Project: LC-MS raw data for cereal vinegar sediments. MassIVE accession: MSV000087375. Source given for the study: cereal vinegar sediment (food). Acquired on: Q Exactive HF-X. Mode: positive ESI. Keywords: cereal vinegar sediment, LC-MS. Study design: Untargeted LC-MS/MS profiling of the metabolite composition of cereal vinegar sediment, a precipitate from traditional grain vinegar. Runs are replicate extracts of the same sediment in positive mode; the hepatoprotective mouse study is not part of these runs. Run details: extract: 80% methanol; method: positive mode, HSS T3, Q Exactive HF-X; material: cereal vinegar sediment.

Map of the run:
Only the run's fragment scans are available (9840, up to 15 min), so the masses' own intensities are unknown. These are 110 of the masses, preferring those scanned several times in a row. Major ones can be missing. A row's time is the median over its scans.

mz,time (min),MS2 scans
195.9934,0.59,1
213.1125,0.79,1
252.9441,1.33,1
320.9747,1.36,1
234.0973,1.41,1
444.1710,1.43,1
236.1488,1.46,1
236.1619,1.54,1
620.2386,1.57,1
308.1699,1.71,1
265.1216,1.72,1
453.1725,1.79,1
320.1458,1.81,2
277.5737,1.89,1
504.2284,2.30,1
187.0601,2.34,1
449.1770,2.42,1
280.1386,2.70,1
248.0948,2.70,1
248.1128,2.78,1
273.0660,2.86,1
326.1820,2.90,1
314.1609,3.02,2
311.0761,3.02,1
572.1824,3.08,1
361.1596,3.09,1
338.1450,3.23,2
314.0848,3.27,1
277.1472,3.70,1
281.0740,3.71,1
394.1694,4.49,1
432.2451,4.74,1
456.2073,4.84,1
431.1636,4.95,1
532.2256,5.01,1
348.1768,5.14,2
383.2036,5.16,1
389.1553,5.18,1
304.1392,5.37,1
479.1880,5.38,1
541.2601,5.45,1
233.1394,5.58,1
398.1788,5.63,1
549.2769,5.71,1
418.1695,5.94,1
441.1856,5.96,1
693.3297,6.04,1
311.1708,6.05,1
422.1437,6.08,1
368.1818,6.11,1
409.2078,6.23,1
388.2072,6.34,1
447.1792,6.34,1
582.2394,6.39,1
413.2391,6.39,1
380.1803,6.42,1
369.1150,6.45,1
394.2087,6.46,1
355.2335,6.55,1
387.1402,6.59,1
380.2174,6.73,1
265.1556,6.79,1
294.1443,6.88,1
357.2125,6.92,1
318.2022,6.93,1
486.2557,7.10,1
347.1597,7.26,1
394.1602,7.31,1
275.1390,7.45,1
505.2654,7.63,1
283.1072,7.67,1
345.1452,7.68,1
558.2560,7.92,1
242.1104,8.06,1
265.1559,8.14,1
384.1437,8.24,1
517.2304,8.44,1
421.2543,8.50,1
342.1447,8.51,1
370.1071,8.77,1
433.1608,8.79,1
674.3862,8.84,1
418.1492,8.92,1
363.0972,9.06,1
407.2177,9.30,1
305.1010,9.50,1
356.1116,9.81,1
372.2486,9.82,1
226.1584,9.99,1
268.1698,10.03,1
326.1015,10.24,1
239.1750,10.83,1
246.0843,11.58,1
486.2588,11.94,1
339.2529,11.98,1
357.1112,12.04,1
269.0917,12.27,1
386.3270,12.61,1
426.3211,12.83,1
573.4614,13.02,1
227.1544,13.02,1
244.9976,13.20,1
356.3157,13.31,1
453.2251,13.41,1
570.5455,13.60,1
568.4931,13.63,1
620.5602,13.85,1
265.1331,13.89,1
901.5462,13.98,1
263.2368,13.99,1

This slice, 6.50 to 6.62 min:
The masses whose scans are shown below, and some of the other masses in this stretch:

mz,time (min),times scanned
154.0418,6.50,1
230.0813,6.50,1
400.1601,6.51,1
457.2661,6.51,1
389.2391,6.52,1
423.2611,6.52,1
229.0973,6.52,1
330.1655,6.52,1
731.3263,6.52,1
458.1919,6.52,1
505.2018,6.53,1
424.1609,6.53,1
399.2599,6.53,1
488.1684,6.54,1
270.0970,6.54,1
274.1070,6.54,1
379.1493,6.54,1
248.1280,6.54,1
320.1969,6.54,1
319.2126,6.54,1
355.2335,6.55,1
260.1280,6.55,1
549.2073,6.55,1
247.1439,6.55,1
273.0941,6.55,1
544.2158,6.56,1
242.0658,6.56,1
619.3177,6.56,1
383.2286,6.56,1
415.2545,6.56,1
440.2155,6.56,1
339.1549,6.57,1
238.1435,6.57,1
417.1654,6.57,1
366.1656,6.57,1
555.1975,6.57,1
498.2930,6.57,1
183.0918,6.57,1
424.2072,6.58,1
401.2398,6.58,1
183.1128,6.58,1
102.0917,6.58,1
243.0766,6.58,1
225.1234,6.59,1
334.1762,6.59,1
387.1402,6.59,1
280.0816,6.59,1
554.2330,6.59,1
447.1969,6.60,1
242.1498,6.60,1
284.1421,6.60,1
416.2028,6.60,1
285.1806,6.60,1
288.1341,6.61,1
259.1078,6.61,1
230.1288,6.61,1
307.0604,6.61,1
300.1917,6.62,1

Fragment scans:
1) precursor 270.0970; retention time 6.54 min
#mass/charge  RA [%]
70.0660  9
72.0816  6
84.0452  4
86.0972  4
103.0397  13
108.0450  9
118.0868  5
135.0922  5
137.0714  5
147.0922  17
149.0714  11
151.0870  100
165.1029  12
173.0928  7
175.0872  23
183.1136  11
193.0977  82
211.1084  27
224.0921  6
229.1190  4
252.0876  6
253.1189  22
Fragments with one fitting formula: 165.1029 C9H13N2O+, 151.0870 C8H11N2O+, 147.0922 C9H11N2+, 137.0714 C7H9N2O+, 118.0868 C5H12NO2+, 108.0450 C6H6NO+, 103.0397 C4H7O3+, 72.0816 C4H10N+, 70.0660 C4H8N+.

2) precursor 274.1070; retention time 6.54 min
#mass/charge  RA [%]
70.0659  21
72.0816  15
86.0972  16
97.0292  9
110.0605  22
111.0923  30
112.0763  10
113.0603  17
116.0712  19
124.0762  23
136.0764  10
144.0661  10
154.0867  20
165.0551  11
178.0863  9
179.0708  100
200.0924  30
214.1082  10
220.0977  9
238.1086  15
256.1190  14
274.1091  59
Composition C15H16NO4+; not identified further.
Fragment ions: 274.1091 C15H16NO4+ (precursor) | 220.0977 C12H14NO3+ loss of C3H2O | 179.0708 C10H11O3+ loss of C5H5NO | 178.0863 C10H12NO2+ loss of C5H4O2 | 165.0551 C9H9O3+ loss of C6H7NO | 154.0867 C8H12NO2+ loss of C7H4O2 | 144.0661 C6H10NO3+ loss of C9H6O | 136.0764 C8H10NO+ loss of C7H6O3 | 124.0762 C7H10NO+ loss of C8H6O3 | 116.0712 C5H10NO2+ loss of C10H6O2 | 113.0603 C6H9O2+ loss of C9H7NO2 | 112.0763 C6H10NO+ loss of C9H6O3 | 110.0605 C6H8NO+ loss of C9H8O3 | 97.0292 C5H5O2+ loss of C10H11NO2 | 72.0816 C4H10N+ | 70.0659 C4H8N+

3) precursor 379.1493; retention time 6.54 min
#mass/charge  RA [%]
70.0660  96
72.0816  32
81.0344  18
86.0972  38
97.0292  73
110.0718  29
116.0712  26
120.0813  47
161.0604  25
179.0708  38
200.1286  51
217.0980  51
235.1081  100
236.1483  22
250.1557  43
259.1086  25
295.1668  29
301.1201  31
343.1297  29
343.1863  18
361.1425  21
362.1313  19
Likely metal adduct ion.

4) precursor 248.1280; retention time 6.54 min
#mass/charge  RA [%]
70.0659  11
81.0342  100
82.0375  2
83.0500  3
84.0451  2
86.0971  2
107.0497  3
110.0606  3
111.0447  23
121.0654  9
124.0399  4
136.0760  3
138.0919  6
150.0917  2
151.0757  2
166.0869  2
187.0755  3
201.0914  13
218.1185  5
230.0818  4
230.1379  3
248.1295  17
Composition C14H18NO3+; not identified further.
Fragment ions: 248.1295 C14H18NO3+ (precursor) | 218.1185 C13H16NO2+ loss of CH2O | 201.0914 C13H13O2+ loss of CH5NO | 138.0919 C8H12NO+ loss of C6H6O2 | 124.0399 C6H6NO2+ loss of C8H12O | 121.0654 C8H9O+ loss of C6H9NO2 | 111.0447 C6H7O2+ loss of C8H11NO | 81.0342 C5H5O+ loss of C9H13NO2 | 70.0659 C4H8N+ loss of C10H10O3

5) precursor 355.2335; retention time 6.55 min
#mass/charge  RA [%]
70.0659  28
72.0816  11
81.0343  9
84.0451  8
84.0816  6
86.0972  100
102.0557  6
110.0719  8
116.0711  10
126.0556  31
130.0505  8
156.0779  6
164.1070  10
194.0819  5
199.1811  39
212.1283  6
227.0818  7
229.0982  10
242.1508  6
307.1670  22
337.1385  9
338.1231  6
Best ion formula, uncertain: C17H31N4O4+.
Fragment ions: 242.1508 C11H20N3O3+ loss of C6H11NO | 212.1283 C11H18NO3+ loss of C6H13N3O | 199.1811 C11H23N2O+ loss of C6H8N2O3 | 194.0819 C10H12NO3+ loss of C7H19N3O | 164.1070 C10H14NO+ loss of C7H17N3O3 | 156.0779 C6H10N3O2+ loss of C11H21NO2 | 130.0505 C5H8NO3+ | 126.0556 C6H8NO2+ | 116.0711 C5H10NO2+ | 110.0719 C5H8N3+ | 102.0557 C4H8NO2+ | 86.0972 C5H12N+ | 84.0816 C5H10N+ | 84.0451 C4H6NO+ | 81.0343 C5H5O+ | 72.0816 C4H10N+ | 70.0659 C4H8N+

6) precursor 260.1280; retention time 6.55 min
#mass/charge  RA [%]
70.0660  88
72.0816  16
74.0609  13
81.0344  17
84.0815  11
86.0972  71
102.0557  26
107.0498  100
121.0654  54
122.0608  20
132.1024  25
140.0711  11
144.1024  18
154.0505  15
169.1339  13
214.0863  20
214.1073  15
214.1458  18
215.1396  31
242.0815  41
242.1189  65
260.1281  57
Composition C15H18NO3+; not identified further.
Fragment ions: 260.1281 C15H18NO3+ (precursor) | 242.1189 C15H16NO2+ loss of H2O | 214.0863 C13H12NO2+ loss of C2H6O | 154.0505 C7H8NO3+ loss of C8H10 | 144.1024 C7H14NO2+ loss of C8H4O | 140.0711 C7H10NO2+ loss of C8H8O | 122.0608 C7H8NO+ loss of C8H10O2 | 121.0654 C8H9O+ loss of C7H9NO2 | 107.0498 C7H7O+ loss of C8H11NO2 | 102.0557 C4H8NO2+ loss of C11H10O | 86.0972 C5H12N+ loss of C10H6O3 | 84.0815 C5H10N+ loss of C10H8O3 | 81.0344 C5H5O+ loss of C10H13NO2 | 74.0609 C3H8NO+ loss of C12H10O2 | 72.0816 C4H10N+ loss of C11H8O3 | 70.0660 C4H8N+ loss of C11H10O3

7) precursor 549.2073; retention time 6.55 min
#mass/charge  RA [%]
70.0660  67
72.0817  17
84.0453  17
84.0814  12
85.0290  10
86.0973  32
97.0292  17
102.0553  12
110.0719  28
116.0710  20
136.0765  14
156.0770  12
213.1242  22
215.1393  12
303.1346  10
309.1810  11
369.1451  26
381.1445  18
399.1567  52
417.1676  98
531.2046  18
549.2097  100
Mass differences fit C5H8O4 to 417.1676, C6H12O6 to 369.1451. Fragments with one fitting formula: 156.0770 C6H10N3O2+, 136.0765 C8H10NO+, 116.0710 C5H10NO2+, 110.0719 C5H8N3+, 102.0553 C4H8NO2+, 97.0292 C5H5O2+, 86.0973 C5H12N+, 85.0290 C4H5O2+, 84.0814 C5H10N+, 84.0453 C4H6NO+, 70.0660 C4H8N+.

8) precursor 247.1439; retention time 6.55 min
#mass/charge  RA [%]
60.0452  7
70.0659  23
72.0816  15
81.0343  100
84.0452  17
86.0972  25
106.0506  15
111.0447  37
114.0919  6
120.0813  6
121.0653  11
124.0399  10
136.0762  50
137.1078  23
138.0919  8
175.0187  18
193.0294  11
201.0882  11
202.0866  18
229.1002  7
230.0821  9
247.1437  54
Best ion formula, uncertain: C14H19N2O2+.
Fragment ions: 247.1437 C14H19N2O2+ (precursor) | 202.0866 C12H12NO2+ loss of C2H7N | 138.0919 C8H12NO+ loss of C6H7NO | 137.1078 C8H13N2+ loss of C6H6O2 | 136.0762 C8H10NO+ loss of C6H9NO | 124.0399 C6H6NO2+ loss of C8H13N | 121.0653 C8H9O+ loss of C6H10N2O | 120.0813 C8H10N+ loss of C6H9NO2 | 114.0919 C6H12NO+ loss of C8H7NO | 111.0447 C6H7O2+ loss of C8H12N2 | 86.0972 C5H12N+ loss of C9H7NO2 | 84.0452 C4H6NO+ loss of C10H13NO | 81.0343 C5H5O+ loss of C9H14N2O | 72.0816 C4H10N+ loss of C10H9NO2 | 70.0659 C4H8N+ loss of C10H11NO2 | 60.0452 C2H6NO+ loss of C12H13NO

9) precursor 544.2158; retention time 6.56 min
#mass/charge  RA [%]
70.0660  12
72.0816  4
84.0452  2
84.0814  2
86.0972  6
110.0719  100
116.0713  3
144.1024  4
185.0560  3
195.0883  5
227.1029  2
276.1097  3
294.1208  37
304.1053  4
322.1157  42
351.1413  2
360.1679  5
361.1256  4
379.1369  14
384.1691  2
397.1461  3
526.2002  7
Fragments with one fitting formula: 110.0719 C5H8N3+, 86.0972 C5H12N+, 70.0660 C4H8N+.

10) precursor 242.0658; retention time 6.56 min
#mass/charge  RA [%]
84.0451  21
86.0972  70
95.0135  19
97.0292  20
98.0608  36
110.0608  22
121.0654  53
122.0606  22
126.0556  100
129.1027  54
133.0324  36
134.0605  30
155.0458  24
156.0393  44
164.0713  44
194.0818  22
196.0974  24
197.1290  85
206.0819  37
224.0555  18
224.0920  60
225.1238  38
Mass differences fit H2O to 224.0555. Fragments with one fitting formula: 126.0556 C6H8NO2+, 122.0606 C7H8NO+, 110.0608 C6H8NO+, 98.0608 C5H8NO+, 97.0292 C5H5O2+, 95.0135 C5H3O2+, 86.0972 C5H12N+, 84.0451 C4H6NO+.

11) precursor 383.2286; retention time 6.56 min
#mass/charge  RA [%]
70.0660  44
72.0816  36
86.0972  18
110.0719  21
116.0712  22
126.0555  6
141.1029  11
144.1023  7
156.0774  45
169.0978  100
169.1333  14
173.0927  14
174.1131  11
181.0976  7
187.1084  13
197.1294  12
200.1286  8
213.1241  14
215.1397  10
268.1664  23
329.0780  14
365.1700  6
Likely formula C18H30N4O5 ([M+H]+, ion C18H31N4O5+).
Fragment ions: 268.1664 C13H22N3O3+ loss of C5H9NO2 | 215.1397 C10H19N2O3+ loss of C8H12N2O2 | 213.1241 C10H17N2O3+ loss of C8H14N2O2 | 200.1286 C10H18NO3+ loss of C8H13N3O2 | 197.1294 C10H17N2O2+ loss of C8H14N2O3 | 187.1084 C8H15N2O3+ loss of C10H16N2O2 | 181.0976 C9H13N2O2+ | 174.1131 C8H16NO3+ | 173.0927 C7H13N2O3+ | 169.1333 C9H17N2O+ | 169.0978 C8H13N2O2+ | 156.0774 C6H10N3O2+ | 144.1023 C7H14NO2+ | 141.1029 C7H13N2O+ | 126.0555 C6H8NO2+ | 116.0712 C5H10NO2+ | 110.0719 C5H8N3+ | 86.0972 C5H12N+ | 72.0816 C4H10N+ | 70.0660 C4H8N+

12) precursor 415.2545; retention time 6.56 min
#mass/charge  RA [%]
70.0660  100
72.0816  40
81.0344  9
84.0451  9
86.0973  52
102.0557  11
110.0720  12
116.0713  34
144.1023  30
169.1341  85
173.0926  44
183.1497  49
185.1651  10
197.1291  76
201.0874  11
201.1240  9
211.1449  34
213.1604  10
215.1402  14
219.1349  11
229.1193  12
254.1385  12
Likely formula C19H34N4O6 ([M+H]+, ion C19H35N4O6+).
Fragment ions: 254.1385 C11H18N4O3+• | 229.1193 C10H17N2O4+ loss of C9H18N2O2 | 219.1349 C9H19N2O4+ loss of C10H16N2O2 | 215.1402 C10H19N2O3+ | 213.1604 C11H21N2O2+ | 211.1449 C11H19N2O2+ | 201.1240 C9H17N2O3+ | 201.0874 C8H13N2O4+ | 197.1291 C10H17N2O2+ | 185.1651 C10H21N2O+ | 183.1497 C10H19N2O+ | 173.0926 C7H13N2O3+ | 169.1341 C9H17N2O+ | 144.1023 C7H14NO2+ | 116.0713 C5H10NO2+ | 110.0720 C5H8N3+ | 102.0557 C4H8NO2+ | 86.0973 C5H12N+ | 84.0451 C4H6NO+ | 81.0344 C5H5O+ | 72.0816 C4H10N+ | 70.0660 C4H8N+

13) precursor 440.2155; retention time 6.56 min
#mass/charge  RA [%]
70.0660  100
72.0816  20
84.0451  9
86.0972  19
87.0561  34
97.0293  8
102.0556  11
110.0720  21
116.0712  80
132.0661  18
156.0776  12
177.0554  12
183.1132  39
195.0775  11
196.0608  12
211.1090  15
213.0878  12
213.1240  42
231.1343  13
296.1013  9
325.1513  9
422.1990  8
Fragments with one fitting formula: 156.0776 C6H10N3O2+, 132.0661 C5H10NO3+, 116.0712 C5H10NO2+, 110.0720 C5H8N3+, 102.0556 C4H8NO2+, 97.0293 C5H5O2+, 87.0561 C3H7N2O+, 86.0972 C5H12N+, 84.0451 C4H6NO+, 72.0816 C4H10N+, 70.0660 C4H8N+. Tentative formulas, best first: C22H31N3NaO5+, score 0.10.

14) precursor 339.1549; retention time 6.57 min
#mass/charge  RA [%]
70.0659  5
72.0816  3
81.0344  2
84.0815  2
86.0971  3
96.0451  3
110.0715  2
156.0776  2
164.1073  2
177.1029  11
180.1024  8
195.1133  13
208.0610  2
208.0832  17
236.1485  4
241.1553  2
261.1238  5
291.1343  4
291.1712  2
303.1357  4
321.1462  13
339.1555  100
Composition C16H23N2O6+; not identified further.
Fragment ions: 339.1555 C16H23N2O6+ (precursor) | 321.1462 C16H21N2O5+ loss of H2O | 303.1357 C16H19N2O4+ loss of 2 H2O | 291.1343 C15H19N2O4+ loss of CH4O2 | 261.1238 C14H17N2O3+ loss of C2H6O3 | 241.1553 C12H21N2O3+ loss of C4H2O3 | 208.0832 C7H14NO6+ loss of C9H9N | 208.0610 C10H10NO4+ loss of C6H13NO2 | 195.1133 C10H15N2O2+ loss of C6H8O4 | 180.1024 C10H14NO2+ loss of C6H9NO4 | 177.1029 C10H13N2O+ loss of C6H10O5 | 164.1073 C10H14NO+ loss of C6H9NO5 | 96.0451 C5H6NO+ | 86.0971 C5H12N+ | 84.0815 C5H10N+ | 81.0344 C5H5O+ | 72.0816 C4H10N+ | 70.0659 C4H8N+

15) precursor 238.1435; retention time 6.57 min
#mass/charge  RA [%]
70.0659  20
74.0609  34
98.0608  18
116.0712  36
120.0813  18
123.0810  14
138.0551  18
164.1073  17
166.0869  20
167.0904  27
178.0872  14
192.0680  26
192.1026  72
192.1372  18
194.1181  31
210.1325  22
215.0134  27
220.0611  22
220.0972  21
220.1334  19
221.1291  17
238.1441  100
Likely formula C13H19NO3 ([M+H]+, ion C13H20NO3+). Likely class: Carboxylic acids and derivatives.
Fragment ions: 238.1441 C13H20NO3+ (precursor) | 220.1334 C13H18NO2+ loss of H2O | 194.1181 C11H16NO2+ loss of C2H4O | 192.1026 C11H14NO2+ loss of C2H6O | 178.0872 C10H12NO2+ loss of C3H8O | 166.0869 C9H12NO2+ loss of C4H8O | 164.1073 C10H14NO+ loss of C3H6O2 | 138.0551 C7H8NO2+ loss of C6H12O | 123.0810 C8H11O+ loss of C5H9NO2 | 120.0813 C8H10N+ loss of C5H10O3 | 116.0712 C5H10NO2+ loss of C8H10O | 98.0608 C5H8NO+ loss of C8H12O2 | 74.0609 C3H8NO+ loss of C10H12O2 | 70.0659 C4H8N+ loss of C9H12O3
Chance of each structure for C13H19NO3 [M+H]+: 16% 3-hydroxy-2-(3-phenylpropylamino)butanoic acid, CC(O)C(NCCCc1ccccc1)C(=O)O | 84% not listed

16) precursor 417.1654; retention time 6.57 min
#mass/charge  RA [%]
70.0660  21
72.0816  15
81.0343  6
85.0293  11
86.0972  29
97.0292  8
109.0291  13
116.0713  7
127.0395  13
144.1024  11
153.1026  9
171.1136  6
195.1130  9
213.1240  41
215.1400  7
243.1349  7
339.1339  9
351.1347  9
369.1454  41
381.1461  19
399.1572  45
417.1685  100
Precursor ion composition C21H25N2O7+; no structure assigned.
Fragment ions: 417.1685 C21H25N2O7+ (precursor) | 399.1572 C21H23N2O6+ loss of H2O | 381.1461 C21H21N2O5+ loss of 2 H2O | 369.1454 C20H21N2O5+ loss of CH4O2 | 351.1347 C20H19N2O4+ | 339.1339 C16H21NO7+• | 243.1349 C11H19N2O4+ loss of C10H6O3 | 215.1400 C10H19N2O3+ | 213.1240 C10H17N2O3+ | 195.1130 C10H15N2O2+ | 171.1136 C8H15N2O2+ | 153.1026 C8H13N2O+ | 144.1024 C7H14NO2+ | 127.0395 C6H7O3+ | 116.0713 C5H10NO2+ | 109.0291 C6H5O2+ | 97.0292 C5H5O2+ | 86.0972 C5H12N+ | 85.0293 C4H5O2+ | 81.0343 C5H5O+ | 72.0816 C4H10N+ | 70.0660 C4H8N+

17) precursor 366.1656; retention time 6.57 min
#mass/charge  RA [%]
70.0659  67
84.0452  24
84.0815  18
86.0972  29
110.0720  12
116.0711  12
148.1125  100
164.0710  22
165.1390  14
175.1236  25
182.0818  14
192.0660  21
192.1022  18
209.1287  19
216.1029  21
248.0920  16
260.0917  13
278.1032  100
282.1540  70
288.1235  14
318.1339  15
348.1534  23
Fragments with one fitting formula: 165.1390 C10H17N2+, 148.1125 C10H14N+, 116.0711 C5H10NO2+, 110.0720 C5H8N3+, 86.0972 C5H12N+, 84.0815 C5H10N+, 84.0452 C4H6NO+, 70.0659 C4H8N+.

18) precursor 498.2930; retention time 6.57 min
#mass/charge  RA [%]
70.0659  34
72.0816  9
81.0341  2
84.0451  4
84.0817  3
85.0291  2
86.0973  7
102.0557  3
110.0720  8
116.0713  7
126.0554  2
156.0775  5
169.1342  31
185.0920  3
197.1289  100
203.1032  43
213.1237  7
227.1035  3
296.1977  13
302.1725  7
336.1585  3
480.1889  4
Likely formula C23H39N5O7 ([M+H]+, ion C23H40N5O7+).
Fragment ions: 302.1725 C13H24N3O5+ loss of C10H16N2O2 | 296.1977 C15H26N3O3+ | 213.1237 C10H17N2O3+ | 203.1032 C8H15N2O4+ | 197.1289 C10H17N2O2+ | 169.1342 C9H17N2O+ | 156.0775 C6H10N3O2+ | 116.0713 C5H10NO2+ | 110.0720 C5H8N3+ | 86.0973 C5H12N+ | 72.0816 C4H10N+ | 70.0659 C4H8N+

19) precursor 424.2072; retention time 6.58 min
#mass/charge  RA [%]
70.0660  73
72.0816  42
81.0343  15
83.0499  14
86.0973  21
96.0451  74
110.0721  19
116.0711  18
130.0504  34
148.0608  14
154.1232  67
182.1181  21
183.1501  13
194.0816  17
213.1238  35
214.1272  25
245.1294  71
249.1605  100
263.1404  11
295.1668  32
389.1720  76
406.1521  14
Mass differences fit H2O + NH3 to 389.1720, C5H7NO3 to 295.1668. Fragments with one fitting formula: 154.1232 C9H16NO+, 130.0504 C5H8NO3+, 116.0711 C5H10NO2+, 110.0721 C5H8N3+, 96.0451 C5H6NO+, 86.0973 C5H12N+, 83.0499 C5H7O+, 81.0343 C5H5O+, 72.0816 C4H10N+, 70.0660 C4H8N+. Tentative formulas, best first: C20H30N3O7+, score 0.43.

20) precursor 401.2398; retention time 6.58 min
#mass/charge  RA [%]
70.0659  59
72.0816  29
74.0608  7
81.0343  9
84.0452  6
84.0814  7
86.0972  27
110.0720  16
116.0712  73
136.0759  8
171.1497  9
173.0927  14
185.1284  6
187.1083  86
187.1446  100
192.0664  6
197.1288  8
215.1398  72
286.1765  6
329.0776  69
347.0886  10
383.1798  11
Likely formula C18H32N4O6 ([M+H]+, ion C18H33N4O6+).
Fragment ions: 286.1765 C13H24N3O4+ loss of C5H9NO2 | 215.1398 C10H19N2O3+ loss of C8H14N2O3 | 197.1288 C10H17N2O2+ | 192.0664 C10H10NO3+ | 187.1446 C9H19N2O2+ | 187.1083 C8H15N2O3+ | 185.1284 C9H17N2O2+ | 173.0927 C7H13N2O3+ | 171.1497 C9H19N2O+ | 136.0759 C8H10NO+ | 116.0712 C5H10NO2+ | 110.0720 C5H8N3+ | 86.0972 C5H12N+ | 84.0814 C5H10N+ | 84.0452 C4H6NO+ | 81.0343 C5H5O+ | 74.0608 C3H8NO+ | 72.0816 C4H10N+ | 70.0659 C4H8N+

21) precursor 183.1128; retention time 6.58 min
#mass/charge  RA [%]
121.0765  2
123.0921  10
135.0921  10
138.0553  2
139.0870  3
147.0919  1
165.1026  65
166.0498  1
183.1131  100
Composition C9H15N2O2+; not identified further.
Fragment ions: 183.1131 C9H15N2O2+ (precursor) | 165.1026 C9H13N2O+ loss of H2O | 139.0870 C7H11N2O+ loss of C2H4O | 135.0921 C8H11N2+ loss of CH4O2 | 123.0921 C7H11N2+ loss of C2H4O2

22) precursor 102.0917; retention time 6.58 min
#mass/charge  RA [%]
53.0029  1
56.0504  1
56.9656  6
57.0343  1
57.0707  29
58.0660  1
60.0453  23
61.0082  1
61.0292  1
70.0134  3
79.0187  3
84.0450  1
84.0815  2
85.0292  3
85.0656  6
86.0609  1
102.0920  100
Composition C5H12NO+; not identified further.
Fragment ions: 102.0920 C5H12NO+ (precursor) | 85.0656 C5H9O+ loss of NH3 | 84.0815 C5H10N+ loss of H2O | 60.0453 C2H6NO+ loss of C3H6 | 57.0707 C4H9+ loss of CH3NO

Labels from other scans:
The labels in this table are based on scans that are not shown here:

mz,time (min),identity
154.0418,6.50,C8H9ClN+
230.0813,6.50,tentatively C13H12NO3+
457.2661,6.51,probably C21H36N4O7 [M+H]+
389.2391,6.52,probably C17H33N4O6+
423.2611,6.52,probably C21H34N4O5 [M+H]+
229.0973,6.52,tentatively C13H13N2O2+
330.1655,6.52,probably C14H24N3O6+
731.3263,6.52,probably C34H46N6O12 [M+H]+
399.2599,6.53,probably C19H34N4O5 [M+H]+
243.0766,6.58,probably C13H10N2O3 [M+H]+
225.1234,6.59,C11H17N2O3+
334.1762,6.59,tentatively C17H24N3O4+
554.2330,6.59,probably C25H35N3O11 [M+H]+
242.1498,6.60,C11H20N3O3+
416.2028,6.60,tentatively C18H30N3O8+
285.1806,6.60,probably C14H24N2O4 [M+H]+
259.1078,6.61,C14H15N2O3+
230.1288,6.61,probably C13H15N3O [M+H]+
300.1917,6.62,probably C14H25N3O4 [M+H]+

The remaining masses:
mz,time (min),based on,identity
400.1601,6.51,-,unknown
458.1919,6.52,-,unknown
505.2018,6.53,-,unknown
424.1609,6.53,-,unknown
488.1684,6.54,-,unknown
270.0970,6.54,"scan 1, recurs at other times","unknown (perhaps background, or a peak's tail)"
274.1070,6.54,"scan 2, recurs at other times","C15H16NO4+ (perhaps background, or a peak's tail)"
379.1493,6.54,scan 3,probably a metal adduct ion
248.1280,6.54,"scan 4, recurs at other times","C14H18NO3+ (perhaps background, or a peak's tail)"
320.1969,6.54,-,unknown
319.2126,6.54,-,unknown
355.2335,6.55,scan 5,tentatively C17H31N4O4+
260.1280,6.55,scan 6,C15H18NO3+
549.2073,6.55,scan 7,unknown
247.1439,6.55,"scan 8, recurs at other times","tentatively C14H19N2O2+ (perhaps background, or a peak's tail)"
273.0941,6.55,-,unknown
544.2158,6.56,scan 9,unknown
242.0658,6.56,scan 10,unknown
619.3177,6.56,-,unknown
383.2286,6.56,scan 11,probably C18H30N4O5 [M+H]+
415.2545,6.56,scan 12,probably C19H34N4O6 [M+H]+
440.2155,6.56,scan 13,unknown
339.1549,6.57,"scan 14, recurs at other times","C16H23N2O6+ (perhaps background, or a peak's tail)"
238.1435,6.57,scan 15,probably C13H19NO3 [M+H]+
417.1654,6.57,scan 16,C21H25N2O7+
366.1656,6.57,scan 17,unknown
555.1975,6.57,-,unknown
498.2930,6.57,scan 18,probably C23H39N5O7 [M+H]+
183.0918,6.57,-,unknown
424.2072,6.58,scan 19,unknown
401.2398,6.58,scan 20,probably C18H32N4O6 [M+H]+
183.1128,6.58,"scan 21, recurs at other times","C9H15N2O2+ (perhaps background, or a peak's tail)"
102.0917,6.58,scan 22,C5H12NO+
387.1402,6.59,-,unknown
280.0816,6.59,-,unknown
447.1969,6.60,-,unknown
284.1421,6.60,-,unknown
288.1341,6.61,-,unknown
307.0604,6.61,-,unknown